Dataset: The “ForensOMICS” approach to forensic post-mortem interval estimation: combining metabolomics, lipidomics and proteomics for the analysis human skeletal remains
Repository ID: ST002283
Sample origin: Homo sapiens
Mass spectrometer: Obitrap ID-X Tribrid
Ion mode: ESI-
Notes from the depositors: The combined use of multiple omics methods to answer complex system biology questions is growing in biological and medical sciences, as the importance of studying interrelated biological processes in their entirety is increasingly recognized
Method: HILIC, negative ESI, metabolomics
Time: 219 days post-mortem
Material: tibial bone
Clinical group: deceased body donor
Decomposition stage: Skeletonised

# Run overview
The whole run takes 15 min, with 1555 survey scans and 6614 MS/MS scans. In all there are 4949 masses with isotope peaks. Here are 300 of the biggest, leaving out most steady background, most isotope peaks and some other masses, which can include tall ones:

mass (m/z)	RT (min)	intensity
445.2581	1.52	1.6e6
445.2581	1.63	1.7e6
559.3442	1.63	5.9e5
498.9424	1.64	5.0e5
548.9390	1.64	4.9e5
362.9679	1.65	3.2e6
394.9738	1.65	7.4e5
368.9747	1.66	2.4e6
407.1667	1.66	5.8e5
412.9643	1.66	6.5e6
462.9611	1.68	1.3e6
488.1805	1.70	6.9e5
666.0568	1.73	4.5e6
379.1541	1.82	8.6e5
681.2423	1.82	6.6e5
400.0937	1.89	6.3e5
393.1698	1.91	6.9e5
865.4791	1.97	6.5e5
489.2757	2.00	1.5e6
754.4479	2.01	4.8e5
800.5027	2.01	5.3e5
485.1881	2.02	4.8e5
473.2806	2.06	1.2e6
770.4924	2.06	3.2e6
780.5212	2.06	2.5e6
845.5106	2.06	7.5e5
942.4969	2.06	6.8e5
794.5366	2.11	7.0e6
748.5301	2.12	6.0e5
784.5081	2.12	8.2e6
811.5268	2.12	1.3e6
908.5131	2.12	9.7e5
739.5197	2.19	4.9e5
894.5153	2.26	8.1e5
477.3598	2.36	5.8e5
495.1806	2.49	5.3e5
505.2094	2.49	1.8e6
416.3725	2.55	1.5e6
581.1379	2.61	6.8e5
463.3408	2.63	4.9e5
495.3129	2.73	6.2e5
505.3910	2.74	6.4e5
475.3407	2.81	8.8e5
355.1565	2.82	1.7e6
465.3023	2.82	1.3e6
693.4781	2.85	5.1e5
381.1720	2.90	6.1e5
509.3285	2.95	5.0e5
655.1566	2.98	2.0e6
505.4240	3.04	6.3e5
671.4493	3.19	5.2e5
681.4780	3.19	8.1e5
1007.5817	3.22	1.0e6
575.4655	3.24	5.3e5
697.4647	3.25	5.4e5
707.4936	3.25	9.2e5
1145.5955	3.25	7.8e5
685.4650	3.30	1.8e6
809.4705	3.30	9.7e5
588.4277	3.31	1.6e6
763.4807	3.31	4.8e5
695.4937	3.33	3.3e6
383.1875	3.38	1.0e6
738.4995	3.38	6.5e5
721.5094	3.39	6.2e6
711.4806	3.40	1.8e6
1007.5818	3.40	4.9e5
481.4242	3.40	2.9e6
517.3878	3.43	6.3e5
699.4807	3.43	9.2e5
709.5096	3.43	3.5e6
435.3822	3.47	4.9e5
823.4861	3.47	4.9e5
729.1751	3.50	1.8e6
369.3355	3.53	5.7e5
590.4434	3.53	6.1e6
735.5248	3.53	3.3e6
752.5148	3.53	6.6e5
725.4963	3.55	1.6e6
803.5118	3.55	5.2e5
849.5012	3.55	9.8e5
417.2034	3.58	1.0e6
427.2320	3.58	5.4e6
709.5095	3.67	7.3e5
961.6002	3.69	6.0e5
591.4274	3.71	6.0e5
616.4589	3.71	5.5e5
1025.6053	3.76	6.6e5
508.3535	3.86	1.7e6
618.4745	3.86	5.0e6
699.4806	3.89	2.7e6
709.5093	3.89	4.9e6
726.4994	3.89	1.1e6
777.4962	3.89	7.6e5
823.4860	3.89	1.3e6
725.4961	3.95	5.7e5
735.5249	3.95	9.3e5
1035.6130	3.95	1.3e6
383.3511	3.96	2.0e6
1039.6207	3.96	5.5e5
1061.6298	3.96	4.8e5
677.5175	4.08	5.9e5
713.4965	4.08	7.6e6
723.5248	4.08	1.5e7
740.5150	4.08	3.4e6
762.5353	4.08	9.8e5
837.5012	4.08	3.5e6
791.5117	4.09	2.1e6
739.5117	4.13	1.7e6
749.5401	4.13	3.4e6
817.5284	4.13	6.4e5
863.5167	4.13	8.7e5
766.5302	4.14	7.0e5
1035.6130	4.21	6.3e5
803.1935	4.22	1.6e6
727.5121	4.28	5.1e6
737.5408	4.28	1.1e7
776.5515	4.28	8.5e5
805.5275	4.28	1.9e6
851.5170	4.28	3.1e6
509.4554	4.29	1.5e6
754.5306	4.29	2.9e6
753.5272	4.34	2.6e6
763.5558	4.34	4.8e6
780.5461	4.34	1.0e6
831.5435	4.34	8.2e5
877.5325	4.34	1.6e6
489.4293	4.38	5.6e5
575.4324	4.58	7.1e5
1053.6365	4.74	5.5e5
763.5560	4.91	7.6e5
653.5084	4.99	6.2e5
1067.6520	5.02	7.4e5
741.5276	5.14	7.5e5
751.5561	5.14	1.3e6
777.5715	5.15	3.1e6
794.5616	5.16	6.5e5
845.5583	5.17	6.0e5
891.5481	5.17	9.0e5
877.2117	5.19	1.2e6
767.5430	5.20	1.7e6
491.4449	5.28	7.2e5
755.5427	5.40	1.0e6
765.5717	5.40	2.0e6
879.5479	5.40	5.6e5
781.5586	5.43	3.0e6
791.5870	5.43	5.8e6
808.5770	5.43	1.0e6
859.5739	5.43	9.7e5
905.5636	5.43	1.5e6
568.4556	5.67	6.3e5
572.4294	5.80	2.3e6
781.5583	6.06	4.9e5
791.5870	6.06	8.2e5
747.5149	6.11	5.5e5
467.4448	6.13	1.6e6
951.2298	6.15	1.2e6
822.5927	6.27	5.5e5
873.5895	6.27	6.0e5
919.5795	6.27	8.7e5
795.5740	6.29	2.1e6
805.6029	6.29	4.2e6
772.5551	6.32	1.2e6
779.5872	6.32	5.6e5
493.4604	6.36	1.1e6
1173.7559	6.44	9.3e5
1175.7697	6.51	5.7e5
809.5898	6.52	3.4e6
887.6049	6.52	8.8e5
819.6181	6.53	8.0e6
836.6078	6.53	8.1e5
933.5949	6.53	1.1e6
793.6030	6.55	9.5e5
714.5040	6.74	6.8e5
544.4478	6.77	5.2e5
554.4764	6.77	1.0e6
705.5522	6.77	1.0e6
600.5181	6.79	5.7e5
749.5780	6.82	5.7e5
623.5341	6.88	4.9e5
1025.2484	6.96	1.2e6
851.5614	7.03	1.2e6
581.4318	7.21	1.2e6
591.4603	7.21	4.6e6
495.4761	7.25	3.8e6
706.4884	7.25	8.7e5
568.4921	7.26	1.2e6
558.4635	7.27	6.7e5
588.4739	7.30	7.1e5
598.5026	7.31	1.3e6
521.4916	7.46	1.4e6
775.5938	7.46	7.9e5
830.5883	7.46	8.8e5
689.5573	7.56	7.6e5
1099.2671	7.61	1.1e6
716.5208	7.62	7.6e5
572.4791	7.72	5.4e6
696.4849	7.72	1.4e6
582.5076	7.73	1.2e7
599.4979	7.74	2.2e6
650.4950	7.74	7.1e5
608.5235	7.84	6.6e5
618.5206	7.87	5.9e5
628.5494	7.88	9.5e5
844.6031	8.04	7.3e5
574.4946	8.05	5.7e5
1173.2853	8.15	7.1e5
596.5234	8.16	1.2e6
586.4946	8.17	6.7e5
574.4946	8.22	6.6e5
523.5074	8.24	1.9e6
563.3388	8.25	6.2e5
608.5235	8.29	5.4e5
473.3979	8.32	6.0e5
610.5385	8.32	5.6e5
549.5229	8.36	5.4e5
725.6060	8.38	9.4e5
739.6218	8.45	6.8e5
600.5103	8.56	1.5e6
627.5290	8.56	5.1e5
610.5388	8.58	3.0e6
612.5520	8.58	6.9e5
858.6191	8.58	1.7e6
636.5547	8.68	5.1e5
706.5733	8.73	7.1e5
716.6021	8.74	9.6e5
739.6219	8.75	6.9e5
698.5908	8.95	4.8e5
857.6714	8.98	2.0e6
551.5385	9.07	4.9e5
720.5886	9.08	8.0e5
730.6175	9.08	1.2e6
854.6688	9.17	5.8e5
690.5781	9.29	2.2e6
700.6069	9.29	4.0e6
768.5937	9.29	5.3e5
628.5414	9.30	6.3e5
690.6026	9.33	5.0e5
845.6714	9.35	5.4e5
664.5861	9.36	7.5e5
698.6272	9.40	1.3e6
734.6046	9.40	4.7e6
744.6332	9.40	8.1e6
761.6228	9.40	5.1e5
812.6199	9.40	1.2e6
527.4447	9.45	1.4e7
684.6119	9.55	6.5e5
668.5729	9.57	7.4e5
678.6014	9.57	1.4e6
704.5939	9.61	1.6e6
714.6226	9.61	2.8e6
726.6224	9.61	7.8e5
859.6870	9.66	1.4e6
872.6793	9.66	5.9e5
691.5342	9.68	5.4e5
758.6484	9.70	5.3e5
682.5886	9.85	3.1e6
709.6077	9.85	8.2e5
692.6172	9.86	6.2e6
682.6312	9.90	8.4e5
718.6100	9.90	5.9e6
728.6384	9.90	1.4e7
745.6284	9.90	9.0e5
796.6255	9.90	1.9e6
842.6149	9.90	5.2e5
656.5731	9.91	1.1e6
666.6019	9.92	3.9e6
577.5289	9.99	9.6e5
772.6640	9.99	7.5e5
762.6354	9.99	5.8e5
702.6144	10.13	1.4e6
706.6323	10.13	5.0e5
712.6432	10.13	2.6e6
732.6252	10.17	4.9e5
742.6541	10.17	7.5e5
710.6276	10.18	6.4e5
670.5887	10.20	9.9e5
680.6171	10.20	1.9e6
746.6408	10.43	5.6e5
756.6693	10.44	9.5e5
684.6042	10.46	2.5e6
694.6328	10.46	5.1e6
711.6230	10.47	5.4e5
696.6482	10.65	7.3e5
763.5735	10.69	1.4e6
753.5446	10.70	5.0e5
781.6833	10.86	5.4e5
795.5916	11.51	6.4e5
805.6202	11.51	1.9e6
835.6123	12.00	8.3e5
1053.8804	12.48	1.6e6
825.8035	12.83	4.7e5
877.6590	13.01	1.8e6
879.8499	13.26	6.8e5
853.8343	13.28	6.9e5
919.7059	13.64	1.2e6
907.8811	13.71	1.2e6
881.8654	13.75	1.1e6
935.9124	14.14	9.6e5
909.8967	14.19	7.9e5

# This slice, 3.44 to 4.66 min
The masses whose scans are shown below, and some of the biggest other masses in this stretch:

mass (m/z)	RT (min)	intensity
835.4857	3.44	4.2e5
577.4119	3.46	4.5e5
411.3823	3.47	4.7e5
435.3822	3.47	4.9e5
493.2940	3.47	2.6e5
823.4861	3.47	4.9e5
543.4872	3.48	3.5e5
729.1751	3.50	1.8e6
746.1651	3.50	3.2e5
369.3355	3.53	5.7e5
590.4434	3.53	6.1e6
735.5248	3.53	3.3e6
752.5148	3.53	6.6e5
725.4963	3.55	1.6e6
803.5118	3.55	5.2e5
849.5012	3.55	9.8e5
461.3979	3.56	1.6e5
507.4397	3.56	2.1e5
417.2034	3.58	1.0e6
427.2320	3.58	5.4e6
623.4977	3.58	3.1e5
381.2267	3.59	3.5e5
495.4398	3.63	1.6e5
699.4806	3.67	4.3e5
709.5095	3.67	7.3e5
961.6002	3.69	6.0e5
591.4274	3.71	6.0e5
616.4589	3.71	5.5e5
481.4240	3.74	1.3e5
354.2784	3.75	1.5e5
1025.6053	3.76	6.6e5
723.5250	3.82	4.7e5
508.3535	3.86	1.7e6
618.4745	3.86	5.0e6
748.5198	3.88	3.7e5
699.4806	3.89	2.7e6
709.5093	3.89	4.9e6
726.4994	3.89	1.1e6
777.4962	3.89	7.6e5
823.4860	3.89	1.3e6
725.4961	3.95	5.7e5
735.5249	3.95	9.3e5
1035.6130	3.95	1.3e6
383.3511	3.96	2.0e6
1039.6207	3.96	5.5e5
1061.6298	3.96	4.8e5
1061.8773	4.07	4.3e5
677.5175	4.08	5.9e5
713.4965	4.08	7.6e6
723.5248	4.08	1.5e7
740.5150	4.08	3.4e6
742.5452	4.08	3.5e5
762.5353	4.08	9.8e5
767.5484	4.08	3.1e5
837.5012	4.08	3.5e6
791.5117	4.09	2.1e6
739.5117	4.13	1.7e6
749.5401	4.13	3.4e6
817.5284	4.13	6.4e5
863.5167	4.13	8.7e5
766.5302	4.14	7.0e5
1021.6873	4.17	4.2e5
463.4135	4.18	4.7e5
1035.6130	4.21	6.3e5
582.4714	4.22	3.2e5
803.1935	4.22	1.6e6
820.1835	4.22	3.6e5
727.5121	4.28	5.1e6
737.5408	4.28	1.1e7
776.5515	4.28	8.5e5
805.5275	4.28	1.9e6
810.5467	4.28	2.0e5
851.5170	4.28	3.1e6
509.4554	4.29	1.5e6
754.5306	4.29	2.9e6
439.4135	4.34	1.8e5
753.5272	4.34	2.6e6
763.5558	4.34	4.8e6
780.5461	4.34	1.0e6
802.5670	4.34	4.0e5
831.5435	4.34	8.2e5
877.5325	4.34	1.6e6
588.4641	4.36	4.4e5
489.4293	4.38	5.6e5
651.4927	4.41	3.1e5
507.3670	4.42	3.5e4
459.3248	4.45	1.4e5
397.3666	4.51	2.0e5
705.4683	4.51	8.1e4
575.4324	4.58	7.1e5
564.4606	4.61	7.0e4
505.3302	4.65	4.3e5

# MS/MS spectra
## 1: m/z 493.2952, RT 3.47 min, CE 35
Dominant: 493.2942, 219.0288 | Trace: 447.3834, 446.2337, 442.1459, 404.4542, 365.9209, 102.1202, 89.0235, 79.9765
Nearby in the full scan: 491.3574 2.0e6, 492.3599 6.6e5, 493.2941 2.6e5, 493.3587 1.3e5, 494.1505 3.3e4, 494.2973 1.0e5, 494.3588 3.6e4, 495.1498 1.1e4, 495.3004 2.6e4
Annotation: Ranked ion formulas (unconfirmed): C31H41O5-, score 0.51. The first would be C31H42O5 as [M-H]-. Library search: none.

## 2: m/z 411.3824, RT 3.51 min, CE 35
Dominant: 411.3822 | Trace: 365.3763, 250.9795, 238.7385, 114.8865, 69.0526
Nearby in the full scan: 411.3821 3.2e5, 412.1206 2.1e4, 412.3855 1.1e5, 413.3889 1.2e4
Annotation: Best ion formula, uncertain: C26H51O3-.

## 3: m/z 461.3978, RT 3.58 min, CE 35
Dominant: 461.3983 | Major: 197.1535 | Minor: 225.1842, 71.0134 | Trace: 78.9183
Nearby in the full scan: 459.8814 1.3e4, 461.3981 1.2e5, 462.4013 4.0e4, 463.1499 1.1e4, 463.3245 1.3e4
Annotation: Ion formula C30H53O3-; adduct and structure open. This scan alone may not settle the call.
Assigned peaks: m/z 71.0134 C3H3O2-; m/z 197.1535 C12H21O2-; m/z 225.1842 C14H25O2-; m/z 461.3983 C30H53O3- (precursor)

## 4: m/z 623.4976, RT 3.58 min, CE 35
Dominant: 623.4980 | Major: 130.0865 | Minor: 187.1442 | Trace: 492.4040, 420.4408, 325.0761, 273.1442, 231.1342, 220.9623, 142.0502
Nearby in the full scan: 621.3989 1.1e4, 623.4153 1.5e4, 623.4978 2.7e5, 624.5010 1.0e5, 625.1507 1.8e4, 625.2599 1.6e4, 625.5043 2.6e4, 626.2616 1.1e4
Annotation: Ranked ion formulas (unconfirmed): C36H67N2O6-, score 0.40. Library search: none.

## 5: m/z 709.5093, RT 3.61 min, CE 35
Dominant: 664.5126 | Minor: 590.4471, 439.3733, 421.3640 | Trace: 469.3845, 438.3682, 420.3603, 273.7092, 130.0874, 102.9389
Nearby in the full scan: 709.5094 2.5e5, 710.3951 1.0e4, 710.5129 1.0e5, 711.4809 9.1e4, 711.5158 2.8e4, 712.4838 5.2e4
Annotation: Ranked ion formulas (unconfirmed): C38H69N4O8-, score 0.08. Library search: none.

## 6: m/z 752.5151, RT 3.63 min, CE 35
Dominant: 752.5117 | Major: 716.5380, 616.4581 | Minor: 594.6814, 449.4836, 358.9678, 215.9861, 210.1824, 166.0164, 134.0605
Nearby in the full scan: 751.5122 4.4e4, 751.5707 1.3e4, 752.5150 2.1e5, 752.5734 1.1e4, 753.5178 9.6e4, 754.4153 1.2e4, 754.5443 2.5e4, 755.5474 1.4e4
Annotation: Precursor loses HCl to 716.5380. No formula scored well. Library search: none.

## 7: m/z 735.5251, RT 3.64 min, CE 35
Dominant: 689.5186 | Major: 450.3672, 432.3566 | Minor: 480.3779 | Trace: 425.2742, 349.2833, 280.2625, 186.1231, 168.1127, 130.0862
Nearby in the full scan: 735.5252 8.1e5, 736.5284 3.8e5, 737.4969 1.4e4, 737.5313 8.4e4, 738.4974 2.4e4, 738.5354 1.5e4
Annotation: Best ion formula, uncertain: C40H71N4O8-.
Assigned peaks: m/z 130.0862 C6H12NO2-; m/z 168.1127 C8H14N3O-; m/z 186.1231 C8H16N3O2-; m/z 425.2742 C21H37N4O5-; m/z 432.3566 C26H46N3O2-; m/z 450.3672 C26H48N3O3-; m/z 480.3779 C27H50N3O4-; m/z 689.5186 C39H69N4O6-

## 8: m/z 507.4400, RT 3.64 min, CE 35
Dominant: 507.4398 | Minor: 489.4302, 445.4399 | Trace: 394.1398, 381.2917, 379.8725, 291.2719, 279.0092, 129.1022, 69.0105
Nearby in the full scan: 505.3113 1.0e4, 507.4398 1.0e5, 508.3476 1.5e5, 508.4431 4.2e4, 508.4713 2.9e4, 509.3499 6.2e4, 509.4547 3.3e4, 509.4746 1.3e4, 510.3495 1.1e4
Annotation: Best ion formula, uncertain: C32H59O4-.
Assigned peaks: m/z 445.4399 C31H57O-; m/z 489.4302 C32H57O3-; m/z 507.4398 C32H59O4- (precursor)

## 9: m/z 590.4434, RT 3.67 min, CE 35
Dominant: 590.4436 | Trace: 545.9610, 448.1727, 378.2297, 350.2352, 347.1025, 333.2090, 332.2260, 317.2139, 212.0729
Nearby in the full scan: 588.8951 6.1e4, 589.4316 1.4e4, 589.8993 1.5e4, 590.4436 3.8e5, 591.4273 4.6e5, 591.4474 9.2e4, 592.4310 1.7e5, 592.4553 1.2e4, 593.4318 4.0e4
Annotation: Tentatively CC(C)CCCCCCCCCCCC(O)C(CS(=O)(=O)O)NC(=O)C(O)CCCCCCCCCCC(C)C or a related isomer (C32H65NO6S, [M-H]-). Class: Fatty Acyls.
Assigned peaks: m/z 332.2260 C17H34NO3S-; m/z 333.2090 C17H33O4S-; m/z 350.2352 C17H36NO4S-; m/z 378.2297 C18H36NO5S-; m/z 590.4436 C32H64NO6S- (precursor)
Chance of each structure for C32H65NO6S [M-H]-: CC(C)CCCCCCCCCCCC(O)C(CS(=O)(=O)O)NC(=O)C(O)CCCCCCCCCCC(C)C (0.44); CCCCCCCCCCCCCCC(O)C(CS(=O)(=O)O)NC(=O)C(O)CCCCCCCCCCCCC (0.23); other (0.33)

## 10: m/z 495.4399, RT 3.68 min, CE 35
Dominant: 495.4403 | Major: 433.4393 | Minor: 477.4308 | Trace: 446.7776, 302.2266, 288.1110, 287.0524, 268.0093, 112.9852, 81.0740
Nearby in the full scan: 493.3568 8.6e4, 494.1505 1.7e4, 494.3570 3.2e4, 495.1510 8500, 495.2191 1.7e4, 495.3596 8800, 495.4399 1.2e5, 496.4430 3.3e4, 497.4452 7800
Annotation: Precursor loses H2O to 477.4308. Ranked ion formulas (unconfirmed): C31H59O4-, score 0.76. The first would be C31H60O4 as [M-H]-. If C31H59O4-: assigned product ions: 477.4308 C31H57O3-, 433.4393 C30H57O-. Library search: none.

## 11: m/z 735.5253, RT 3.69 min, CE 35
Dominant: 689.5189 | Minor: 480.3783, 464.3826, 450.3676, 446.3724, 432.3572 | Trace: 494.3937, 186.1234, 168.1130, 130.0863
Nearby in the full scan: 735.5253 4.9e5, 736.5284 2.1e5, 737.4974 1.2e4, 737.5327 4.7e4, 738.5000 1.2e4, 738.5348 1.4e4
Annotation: Best ion formula, uncertain: C40H71N4O8-.
Assigned peaks: m/z 130.0863 C6H12NO2-; m/z 168.1130 C8H14N3O-; m/z 186.1234 C8H16N3O2-; m/z 432.3572 C26H46N3O2-; m/z 446.3724 C27H48N3O2-; m/z 450.3676 C26H48N3O3-; m/z 464.3826 C27H50N3O3-; m/z 689.5189 C39H69N4O6-

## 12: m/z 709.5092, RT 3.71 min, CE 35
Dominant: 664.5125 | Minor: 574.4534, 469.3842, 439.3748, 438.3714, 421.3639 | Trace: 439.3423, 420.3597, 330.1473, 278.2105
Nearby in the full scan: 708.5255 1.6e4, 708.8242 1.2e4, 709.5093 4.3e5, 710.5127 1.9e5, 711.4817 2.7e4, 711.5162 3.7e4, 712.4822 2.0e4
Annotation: Ranked ion formulas (unconfirmed): C38H69N4O8-, score 0.14. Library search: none.

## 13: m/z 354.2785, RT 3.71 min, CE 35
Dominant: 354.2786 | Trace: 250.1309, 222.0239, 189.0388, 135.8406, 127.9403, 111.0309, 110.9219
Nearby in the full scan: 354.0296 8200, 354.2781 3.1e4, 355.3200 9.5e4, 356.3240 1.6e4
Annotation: Ion formula C24H36NO-; adduct and structure open. This scan alone may not settle the call.

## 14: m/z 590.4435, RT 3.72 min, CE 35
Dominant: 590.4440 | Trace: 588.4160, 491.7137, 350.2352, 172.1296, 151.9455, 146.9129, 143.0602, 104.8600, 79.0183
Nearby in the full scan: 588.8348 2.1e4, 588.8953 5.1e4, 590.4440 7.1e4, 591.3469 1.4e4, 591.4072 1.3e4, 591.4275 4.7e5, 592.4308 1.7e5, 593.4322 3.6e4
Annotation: Ion formula C32H64NO6S-; adduct and structure open. This scan alone may not settle the call.

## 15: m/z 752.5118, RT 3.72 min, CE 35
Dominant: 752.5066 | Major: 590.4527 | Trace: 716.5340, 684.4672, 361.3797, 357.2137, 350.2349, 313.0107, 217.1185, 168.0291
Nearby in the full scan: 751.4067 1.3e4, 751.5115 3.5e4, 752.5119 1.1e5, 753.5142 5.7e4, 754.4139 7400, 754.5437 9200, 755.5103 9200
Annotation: Appears at about the same time as scan 7, and together they fit one molecule, C39H70N4O6, as [M+HCOO]- there and [M+NO3]- here. Without that clue: Precursor loses HCl to 716.5340, C6H10O5 to 590.4527. No formula scored well. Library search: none.

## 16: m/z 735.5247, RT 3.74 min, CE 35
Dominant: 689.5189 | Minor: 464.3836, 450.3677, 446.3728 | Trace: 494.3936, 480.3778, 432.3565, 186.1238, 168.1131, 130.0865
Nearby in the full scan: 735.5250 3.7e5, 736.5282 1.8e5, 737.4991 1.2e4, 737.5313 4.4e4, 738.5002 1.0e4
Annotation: Precursor loses CH2O2 to 689.5189. Ranked ion formulas (unconfirmed): C40H71N4O8-, score 0.11. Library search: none.

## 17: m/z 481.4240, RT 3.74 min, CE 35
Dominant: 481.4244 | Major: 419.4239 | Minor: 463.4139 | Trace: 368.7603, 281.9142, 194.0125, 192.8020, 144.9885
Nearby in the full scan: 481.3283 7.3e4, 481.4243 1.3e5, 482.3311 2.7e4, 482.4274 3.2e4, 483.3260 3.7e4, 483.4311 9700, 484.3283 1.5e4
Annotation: Best ion formula, uncertain: C30H57O4-.
Assigned peaks: m/z 419.4239 C29H55O-; m/z 463.4139 C30H55O3-; m/z 481.4244 C30H57O4- (precursor)
Chance of each structure for C30H58O4 [M-H]-: Equisetolic acid, O=C(O)CCCCCCCCCCCCCCCCCCCCCCCCCCCCC(=O)O (0.23); 13,14-Dimethyloctacosanedioic acid, CC(CCCCCCCCCCCCCC(=O)O)C(C)CCCCCCCCCCCC(=O)O (0.16); 2-ethyl-2,3-dihexylhexadecanedioic acid, CCCCCCC(CCCCCCCCCCCCC(=O)O)C(CC)(CCCCCC)C(=O)O (0.06); other (0.55)

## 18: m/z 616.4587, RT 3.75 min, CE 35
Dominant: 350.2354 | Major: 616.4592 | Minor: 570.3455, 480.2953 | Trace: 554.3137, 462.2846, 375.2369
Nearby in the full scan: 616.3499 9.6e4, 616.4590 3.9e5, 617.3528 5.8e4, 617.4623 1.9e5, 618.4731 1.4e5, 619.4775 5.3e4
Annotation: Ranked ion formulas (unconfirmed): C37H62NO6-, score 0.25. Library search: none.

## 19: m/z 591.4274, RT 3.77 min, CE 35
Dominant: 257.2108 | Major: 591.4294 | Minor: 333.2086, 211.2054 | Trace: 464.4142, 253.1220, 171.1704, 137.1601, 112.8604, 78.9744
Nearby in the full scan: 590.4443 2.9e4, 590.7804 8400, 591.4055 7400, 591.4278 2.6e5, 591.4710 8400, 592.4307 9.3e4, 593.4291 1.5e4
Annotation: Ranked ion formulas (unconfirmed): C35H59O7-, score 0.70. The first would be C35H60O7 as [M-H]-. If C35H59O7-: assigned ions: 333.2086 C20H29O4-, 257.2108 C15H29O3-, 253.1220 C17H17O2-, 211.2054 C14H27O-. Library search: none.

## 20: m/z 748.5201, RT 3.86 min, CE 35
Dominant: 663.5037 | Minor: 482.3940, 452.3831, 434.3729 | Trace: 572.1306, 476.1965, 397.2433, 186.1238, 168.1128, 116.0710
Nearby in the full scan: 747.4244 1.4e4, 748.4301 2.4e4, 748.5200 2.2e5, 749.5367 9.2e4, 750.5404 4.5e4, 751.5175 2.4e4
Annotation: Ranked ion formulas (unconfirmed): C39H74NO12-, score 0.34. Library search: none.

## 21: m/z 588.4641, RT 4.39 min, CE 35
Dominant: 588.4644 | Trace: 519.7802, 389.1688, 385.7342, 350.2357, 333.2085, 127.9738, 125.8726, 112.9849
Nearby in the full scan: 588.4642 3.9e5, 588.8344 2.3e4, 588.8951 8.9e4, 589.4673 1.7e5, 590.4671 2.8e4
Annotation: Ion formula C33H66NO5S-; adduct and structure open. This scan alone may not settle the call.
Assigned peaks: m/z 333.2085 C17H33O4S-; m/z 350.2357 C17H36NO4S-; m/z 588.4644 C33H66NO5S- (precursor)

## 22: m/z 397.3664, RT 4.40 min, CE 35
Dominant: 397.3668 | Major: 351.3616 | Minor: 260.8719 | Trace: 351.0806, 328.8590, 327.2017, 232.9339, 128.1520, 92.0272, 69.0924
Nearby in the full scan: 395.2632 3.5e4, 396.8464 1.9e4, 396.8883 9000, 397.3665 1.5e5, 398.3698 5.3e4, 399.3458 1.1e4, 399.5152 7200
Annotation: Best ion formula, uncertain: C25H49O3-. Class: Fatty Acyls.
Assigned peaks: m/z 351.3616 C24H47O-; m/z 397.3668 C25H49O3- (precursor)

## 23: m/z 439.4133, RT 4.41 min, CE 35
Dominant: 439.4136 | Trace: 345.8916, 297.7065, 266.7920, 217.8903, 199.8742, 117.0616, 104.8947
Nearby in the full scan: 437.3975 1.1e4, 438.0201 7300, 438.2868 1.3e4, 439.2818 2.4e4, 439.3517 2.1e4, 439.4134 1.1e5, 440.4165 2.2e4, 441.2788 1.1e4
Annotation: Ion formula C28H55O3-; adduct and structure open. This scan alone may not settle the call.

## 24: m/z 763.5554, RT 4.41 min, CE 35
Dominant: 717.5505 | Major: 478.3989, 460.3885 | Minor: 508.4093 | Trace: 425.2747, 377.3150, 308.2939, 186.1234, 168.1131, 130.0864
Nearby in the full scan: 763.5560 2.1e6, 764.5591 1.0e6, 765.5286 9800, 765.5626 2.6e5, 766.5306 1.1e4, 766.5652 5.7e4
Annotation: Best ion formula, uncertain: C42H75N4O8-.
Assigned peaks: m/z 130.0864 C6H12NO2-; m/z 168.1131 C8H14N3O-; m/z 186.1234 C8H16N3O2-; m/z 425.2747 C21H37N4O5-; m/z 460.3885 C28H50N3O2-; m/z 717.5505 C41H73N4O6-

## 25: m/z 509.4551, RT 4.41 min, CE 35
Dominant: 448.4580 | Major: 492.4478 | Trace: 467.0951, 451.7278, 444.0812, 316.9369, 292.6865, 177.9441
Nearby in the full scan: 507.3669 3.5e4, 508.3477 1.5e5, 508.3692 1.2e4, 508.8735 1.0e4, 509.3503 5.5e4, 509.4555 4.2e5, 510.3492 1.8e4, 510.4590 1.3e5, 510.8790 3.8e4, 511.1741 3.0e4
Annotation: Ion formula C32H61O4-; adduct and structure open. This scan alone may not settle the call. Some main peaks are unassigned, so the spectrum may be mixed.

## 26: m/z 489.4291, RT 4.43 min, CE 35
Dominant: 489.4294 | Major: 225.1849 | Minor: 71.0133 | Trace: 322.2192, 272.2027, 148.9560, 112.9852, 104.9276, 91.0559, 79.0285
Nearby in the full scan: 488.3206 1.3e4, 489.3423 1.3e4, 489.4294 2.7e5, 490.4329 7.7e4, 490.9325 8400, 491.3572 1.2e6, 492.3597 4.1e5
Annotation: Best ion formula, uncertain: C32H57O3-. This scan alone may not settle the call.
Assigned peaks: m/z 71.0133 C3H3O2-; m/z 91.0559 C7H7-; m/z 225.1849 C14H25O2-; m/z 489.4294 C32H57O3- (precursor)

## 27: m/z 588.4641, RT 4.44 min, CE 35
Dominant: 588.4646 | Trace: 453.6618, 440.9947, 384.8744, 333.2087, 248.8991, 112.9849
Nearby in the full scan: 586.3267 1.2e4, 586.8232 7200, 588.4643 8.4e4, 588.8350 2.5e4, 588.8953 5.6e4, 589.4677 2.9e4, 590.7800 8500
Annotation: Ion formula C33H66NO5S-; adduct and structure open. This scan alone may not settle the call.

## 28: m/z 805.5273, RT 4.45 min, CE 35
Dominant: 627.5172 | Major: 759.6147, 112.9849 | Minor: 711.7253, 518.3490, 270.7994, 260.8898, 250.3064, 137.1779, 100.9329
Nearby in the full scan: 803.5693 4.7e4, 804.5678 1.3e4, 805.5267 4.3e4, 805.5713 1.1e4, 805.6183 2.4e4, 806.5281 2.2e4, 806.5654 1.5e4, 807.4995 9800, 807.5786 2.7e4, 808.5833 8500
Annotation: Best ion formula, uncertain: C41H74N4NaO10-. Another ion of the same compound would help confirm this. Some main peaks are unassigned, so the spectrum may be mixed.

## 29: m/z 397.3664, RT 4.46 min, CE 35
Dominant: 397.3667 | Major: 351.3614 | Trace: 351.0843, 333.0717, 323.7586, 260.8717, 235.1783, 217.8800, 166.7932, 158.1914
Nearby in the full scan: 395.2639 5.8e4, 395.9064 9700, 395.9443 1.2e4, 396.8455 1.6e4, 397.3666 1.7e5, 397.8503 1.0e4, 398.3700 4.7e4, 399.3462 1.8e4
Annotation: Best ion formula, uncertain: C25H49O3-. Class: Fatty Acyls.
Assigned peaks: m/z 351.3614 C24H47O-; m/z 397.3667 C25H49O3- (precursor)

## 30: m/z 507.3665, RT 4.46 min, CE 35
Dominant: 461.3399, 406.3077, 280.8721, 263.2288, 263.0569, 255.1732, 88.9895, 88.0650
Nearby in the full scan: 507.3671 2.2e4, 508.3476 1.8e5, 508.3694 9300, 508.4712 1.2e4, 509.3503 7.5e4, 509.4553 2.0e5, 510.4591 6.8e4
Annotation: Ion formula C30H51O6-; adduct and structure open. This scan alone may not settle the call. Some main peaks are unassigned, so the spectrum may be mixed.

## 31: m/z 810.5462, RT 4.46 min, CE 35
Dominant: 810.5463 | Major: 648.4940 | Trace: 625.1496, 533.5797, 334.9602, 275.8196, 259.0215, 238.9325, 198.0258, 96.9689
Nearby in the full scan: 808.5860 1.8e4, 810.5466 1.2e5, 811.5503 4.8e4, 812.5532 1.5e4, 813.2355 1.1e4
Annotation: Precursor loses C6H10O5 to 648.4940. No formula scored well. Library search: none.

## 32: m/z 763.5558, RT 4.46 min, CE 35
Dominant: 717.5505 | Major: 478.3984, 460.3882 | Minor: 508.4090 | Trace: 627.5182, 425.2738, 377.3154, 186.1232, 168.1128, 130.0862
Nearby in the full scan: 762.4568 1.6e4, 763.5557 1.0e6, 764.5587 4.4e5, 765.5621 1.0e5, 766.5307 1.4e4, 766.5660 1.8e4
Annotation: Best ion formula, uncertain: C42H75N4O8-.
Assigned peaks: m/z 130.0862 C6H12NO2-; m/z 168.1128 C8H14N3O-; m/z 186.1232 C8H16N3O2-; m/z 425.2738 C21H37N4O5-; m/z 460.3882 C28H50N3O2-; m/z 478.3984 C28H52N3O3-; m/z 508.4090 C29H54N3O4-; m/z 717.5505 C41H73N4O6-

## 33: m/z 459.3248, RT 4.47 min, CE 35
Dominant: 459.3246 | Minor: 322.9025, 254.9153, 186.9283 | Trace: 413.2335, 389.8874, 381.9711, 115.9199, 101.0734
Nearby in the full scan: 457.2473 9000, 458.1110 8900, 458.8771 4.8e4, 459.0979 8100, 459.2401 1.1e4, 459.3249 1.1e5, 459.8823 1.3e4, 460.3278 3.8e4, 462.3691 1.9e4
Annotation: Best ion formula, uncertain: C32H43O2-. Another ion of the same compound would help confirm this.

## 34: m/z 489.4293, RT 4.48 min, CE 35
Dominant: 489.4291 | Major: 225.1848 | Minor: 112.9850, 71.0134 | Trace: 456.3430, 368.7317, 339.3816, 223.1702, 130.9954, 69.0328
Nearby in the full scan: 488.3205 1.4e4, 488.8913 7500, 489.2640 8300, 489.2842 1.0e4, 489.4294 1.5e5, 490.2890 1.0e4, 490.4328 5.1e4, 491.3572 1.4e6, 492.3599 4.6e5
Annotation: Best ion formula, uncertain: C32H57O3-. This scan alone may not settle the call.
Assigned peaks: m/z 69.0328 C4H5O-; m/z 71.0134 C3H3O2-; m/z 223.1702 C14H23O2-; m/z 225.1848 C14H25O2-; m/z 489.4291 C32H57O3- (precursor)

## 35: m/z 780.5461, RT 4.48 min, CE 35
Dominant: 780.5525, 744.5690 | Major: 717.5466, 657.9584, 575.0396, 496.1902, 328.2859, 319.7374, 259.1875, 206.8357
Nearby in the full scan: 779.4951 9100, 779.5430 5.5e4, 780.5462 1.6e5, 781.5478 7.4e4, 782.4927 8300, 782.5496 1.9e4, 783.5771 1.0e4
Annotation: Elutes with scan 24, and together they fit one molecule, C41H74N4O6, as [M+HCOO]- there and [M+NO3]- here. Without that clue: Precursor loses HCl to 744.5690. No formula scored well. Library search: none.

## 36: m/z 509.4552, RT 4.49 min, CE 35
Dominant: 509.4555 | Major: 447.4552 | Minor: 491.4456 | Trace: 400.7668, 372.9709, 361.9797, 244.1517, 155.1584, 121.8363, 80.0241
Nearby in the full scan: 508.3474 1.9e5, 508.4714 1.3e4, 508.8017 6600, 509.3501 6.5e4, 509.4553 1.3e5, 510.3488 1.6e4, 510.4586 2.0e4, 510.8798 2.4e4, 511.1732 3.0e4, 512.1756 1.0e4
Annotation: Best ion formula, uncertain: C32H61O4-.
Assigned peaks: m/z 447.4552 C31H59O-; m/z 491.4456 C32H59O3-; m/z 509.4555 C32H61O4- (precursor)

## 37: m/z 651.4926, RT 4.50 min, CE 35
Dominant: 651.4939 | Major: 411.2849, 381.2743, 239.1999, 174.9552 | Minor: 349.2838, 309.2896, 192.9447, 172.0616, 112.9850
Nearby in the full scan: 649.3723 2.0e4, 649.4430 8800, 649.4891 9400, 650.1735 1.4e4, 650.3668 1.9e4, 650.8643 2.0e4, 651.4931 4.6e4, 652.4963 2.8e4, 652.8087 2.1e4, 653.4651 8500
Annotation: Tentatively CC(C)CCCCCCCC=CCCC(=O)OC(CCCCCCCCCCCC(C)C)CC(=O)NCC(=O)NC(CO)C(=O)O or a related isomer (C37H68N2O7, [M-H]-). Class: Carboxylic acids and derivatives. This scan alone may not settle the call.
Assigned peaks: m/z 172.0616 C7H10NO4-; m/z 239.1999 C15H27O2-; m/z 309.2896 C19H37N2O-; m/z 349.2838 C21H37N2O2-; m/z 381.2743 C21H37N2O4-; m/z 411.2849 C22H39N2O5-; m/z 651.4939 C37H67N2O7- (precursor)
Chance of each structure for C37H68N2O7 [M-H]-: CC(C)CCCCCCCC=CCCC(=O)OC(CCCCCCCCCCCC(C)C)CC(=O)NCC(=O)NC(CO)C(=O)O (0.33); CCCCCC=CCCCCCCCC(=O)OC(CCCCCCCC)CCCCCCCC(=O)NCC(=O)NC(CO)C(=O)O (0.17); other (0.50)

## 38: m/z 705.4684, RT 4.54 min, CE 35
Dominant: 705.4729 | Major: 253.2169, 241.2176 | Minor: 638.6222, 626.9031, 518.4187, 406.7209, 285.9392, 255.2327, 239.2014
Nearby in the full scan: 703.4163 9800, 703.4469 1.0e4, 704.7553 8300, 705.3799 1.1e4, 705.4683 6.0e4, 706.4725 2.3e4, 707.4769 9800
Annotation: Best ion formula, uncertain: C37H70O10P-.
Assigned peaks: m/z 239.2014 C15H27O2-; m/z 241.2176 C15H29O2-; m/z 253.2169 C16H29O2-; m/z 255.2327 C16H31O2-; m/z 705.4729 C37H70O10P- (precursor)

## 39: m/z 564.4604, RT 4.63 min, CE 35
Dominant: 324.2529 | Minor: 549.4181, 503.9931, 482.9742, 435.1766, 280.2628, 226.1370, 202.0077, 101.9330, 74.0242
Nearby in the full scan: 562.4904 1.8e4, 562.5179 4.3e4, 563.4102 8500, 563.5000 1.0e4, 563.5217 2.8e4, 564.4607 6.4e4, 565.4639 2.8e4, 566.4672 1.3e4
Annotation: Best ion formula, uncertain: C34H62NO5-.
Assigned peaks: m/z 74.0242 C2H4NO2-; m/z 280.2628 C18H34NO-; m/z 324.2529 C19H34NO3-
Chance of each structure for C34H63NO5 [M-H]-: CC(C)CCCCCCCC=CCCC(=O)OC(CCCCCCCCCCCC(C)C)CC(=O)NCC(=O)O (0.43); CCCCCC=CCCCCCCCC(=O)OC(CCCCCCCC)CCCCCCCC(=O)NCC(=O)O (0.06); other (0.51)

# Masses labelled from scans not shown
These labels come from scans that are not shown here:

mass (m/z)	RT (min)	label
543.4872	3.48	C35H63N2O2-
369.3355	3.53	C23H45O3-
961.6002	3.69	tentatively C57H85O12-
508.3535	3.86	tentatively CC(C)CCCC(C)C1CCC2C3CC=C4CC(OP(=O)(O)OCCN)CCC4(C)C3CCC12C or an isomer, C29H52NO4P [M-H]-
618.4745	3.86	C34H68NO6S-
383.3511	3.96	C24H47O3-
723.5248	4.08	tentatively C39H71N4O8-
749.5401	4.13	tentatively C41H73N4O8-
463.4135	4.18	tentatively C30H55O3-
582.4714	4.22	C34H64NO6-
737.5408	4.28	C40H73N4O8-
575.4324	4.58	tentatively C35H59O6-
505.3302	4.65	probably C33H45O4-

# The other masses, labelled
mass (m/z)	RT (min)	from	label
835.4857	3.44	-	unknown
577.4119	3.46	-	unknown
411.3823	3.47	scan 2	tentatively C26H51O3-
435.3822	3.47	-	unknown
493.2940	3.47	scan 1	unknown
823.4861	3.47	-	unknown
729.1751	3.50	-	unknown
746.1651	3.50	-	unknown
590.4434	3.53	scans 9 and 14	tentatively CC(C)CCCCCCCCCCCC(O)C(CS(=O)(=O)O)NC(=O)C(O)CCCCCCCCCCC(C)C or an isomer, C32H65NO6S [M-H]-
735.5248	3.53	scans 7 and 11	tentatively C40H71N4O8-, which with 725.4963, 752.5148 and 803.5118 fits [M+HCOO]- of C39H70N4O6
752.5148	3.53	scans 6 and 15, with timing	probably [M+NO3]- of the molecule that gives 735.5248 (tentatively C39H70N4O6)
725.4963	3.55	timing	probably [M+Cl]- of the molecule that gives 735.5248 (tentatively C39H70N4O6)
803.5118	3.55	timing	probably [M+HCOO+HCOONa]- of the molecule that gives 735.5248 (tentatively C39H70N4O6)
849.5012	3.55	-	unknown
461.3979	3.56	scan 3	probably C30H53O3-
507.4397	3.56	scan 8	tentatively C32H59O4-
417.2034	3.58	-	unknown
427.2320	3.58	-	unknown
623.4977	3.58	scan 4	unknown
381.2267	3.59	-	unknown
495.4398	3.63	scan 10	unknown
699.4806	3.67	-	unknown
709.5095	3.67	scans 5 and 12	unknown
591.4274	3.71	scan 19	unknown
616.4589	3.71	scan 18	unknown
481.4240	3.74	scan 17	tentatively C30H57O4-
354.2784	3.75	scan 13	probably C24H36NO-
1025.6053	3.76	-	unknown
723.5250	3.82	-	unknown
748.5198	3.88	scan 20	unknown
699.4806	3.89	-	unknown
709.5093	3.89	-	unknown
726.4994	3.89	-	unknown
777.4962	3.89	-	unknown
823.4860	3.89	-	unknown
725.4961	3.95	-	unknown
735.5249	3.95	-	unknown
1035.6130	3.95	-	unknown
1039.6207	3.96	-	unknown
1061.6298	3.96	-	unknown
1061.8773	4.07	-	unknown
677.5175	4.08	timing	probably [M-H]- of the molecule that gives 723.5248 (tentatively C38H70N4O6)
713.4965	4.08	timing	probably [M+Cl]- of the molecule that gives 723.5248 (tentatively C38H70N4O6)
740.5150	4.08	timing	probably [M+NO3]- of the molecule that gives 723.5248 (tentatively C38H70N4O6)
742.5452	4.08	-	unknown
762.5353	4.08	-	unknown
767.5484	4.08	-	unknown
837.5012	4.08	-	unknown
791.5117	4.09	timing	probably [M+HCOO+HCOONa]- of the molecule that gives 723.5248 (tentatively C38H70N4O6)
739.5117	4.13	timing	probably [M+Cl]- of the molecule that gives 749.5401 (tentatively C40H72N4O6)
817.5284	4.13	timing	probably [M+HCOO+HCOONa]- of the molecule that gives 749.5401 (tentatively C40H72N4O6)
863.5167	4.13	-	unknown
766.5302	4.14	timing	probably [M+NO3]- of the molecule that gives 749.5401 (tentatively C40H72N4O6)
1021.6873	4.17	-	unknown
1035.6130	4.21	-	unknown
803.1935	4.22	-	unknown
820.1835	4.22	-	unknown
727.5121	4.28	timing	probably [M+Cl]- of the molecule that gives 737.5408 (C39H72N4O6)
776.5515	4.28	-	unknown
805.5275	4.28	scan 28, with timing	probably [M+HCOO+HCOONa]- of the molecule that gives 737.5408 (C39H72N4O6)
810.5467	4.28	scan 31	unknown
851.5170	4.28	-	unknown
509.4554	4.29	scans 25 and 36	probably C32H61O4- (the spectrum may be mixed)
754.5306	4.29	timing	probably [M+NO3]- of the molecule that gives 737.5408 (C39H72N4O6)
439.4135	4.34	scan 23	probably C28H55O3-
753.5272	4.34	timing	probably [M+Cl]- of the molecule that gives 763.5558 (tentatively C41H74N4O6)
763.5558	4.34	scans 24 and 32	tentatively C42H75N4O8-, which with 753.5272, 780.5461 and 831.5435 fits [M+HCOO]- of C41H74N4O6
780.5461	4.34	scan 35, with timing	probably [M+NO3]- of the molecule that gives 763.5558 (tentatively C41H74N4O6)
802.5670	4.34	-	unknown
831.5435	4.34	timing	probably [M+HCOO+HCOONa]- of the molecule that gives 763.5558 (tentatively C41H74N4O6)
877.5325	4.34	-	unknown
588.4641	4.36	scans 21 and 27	probably C33H66NO5S-
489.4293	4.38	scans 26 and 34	tentatively C32H57O3-
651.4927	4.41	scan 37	tentatively CC(C)CCCCCCCC=CCCC(=O)OC(CCCCCCCCCCCC(C)C)CC(=O)NCC(=O)NC(CO)C(=O)O or an isomer, C37H68N2O7 [M-H]-
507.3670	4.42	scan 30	probably C30H51O6- (the spectrum may be mixed)
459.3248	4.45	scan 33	tentatively C32H43O2-
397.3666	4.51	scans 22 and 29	tentatively C25H49O3-
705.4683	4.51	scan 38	tentatively C37H70O10P-
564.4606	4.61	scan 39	tentatively C34H62NO5-

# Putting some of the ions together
- At 3.53 min, 4 masses probably come from one molecule, C39H70N4O6: 735.5248 [M+HCOO]-, 725.4963 [M+Cl]-, 752.5148 [M+NO3]- and 803.5118 [M+HCOO+HCOONa]-.
- At 4.08 min, 5 masses probably come from one molecule, C38H70N4O6: 723.5248 [M+HCOO]-, 677.5175 [M-H]-, 713.4965 [M+Cl]-, 740.5150 [M+NO3]- and 791.5117 [M+HCOO+HCOONa]-.
- At 4.13 min, 4 masses probably come from one molecule, C40H72N4O6: 749.5401 [M+HCOO]-, 739.5117 [M+Cl]-, 766.5302 [M+NO3]- and 817.5284 [M+HCOO+HCOONa]-.
- At 4.28 min, 4 masses probably come from one molecule, C39H72N4O6: 737.5408 [M+HCOO]-, 727.5121 [M+Cl]-, 754.5306 [M+NO3]- and 805.5275 [M+HCOO+HCOONa]-.
- At 4.34 min, 4 masses probably come from one molecule, C41H74N4O6: 763.5558 [M+HCOO]-, 753.5272 [M+Cl]-, 780.5461 [M+NO3]- and 831.5435 [M+HCOO+HCOONa]-.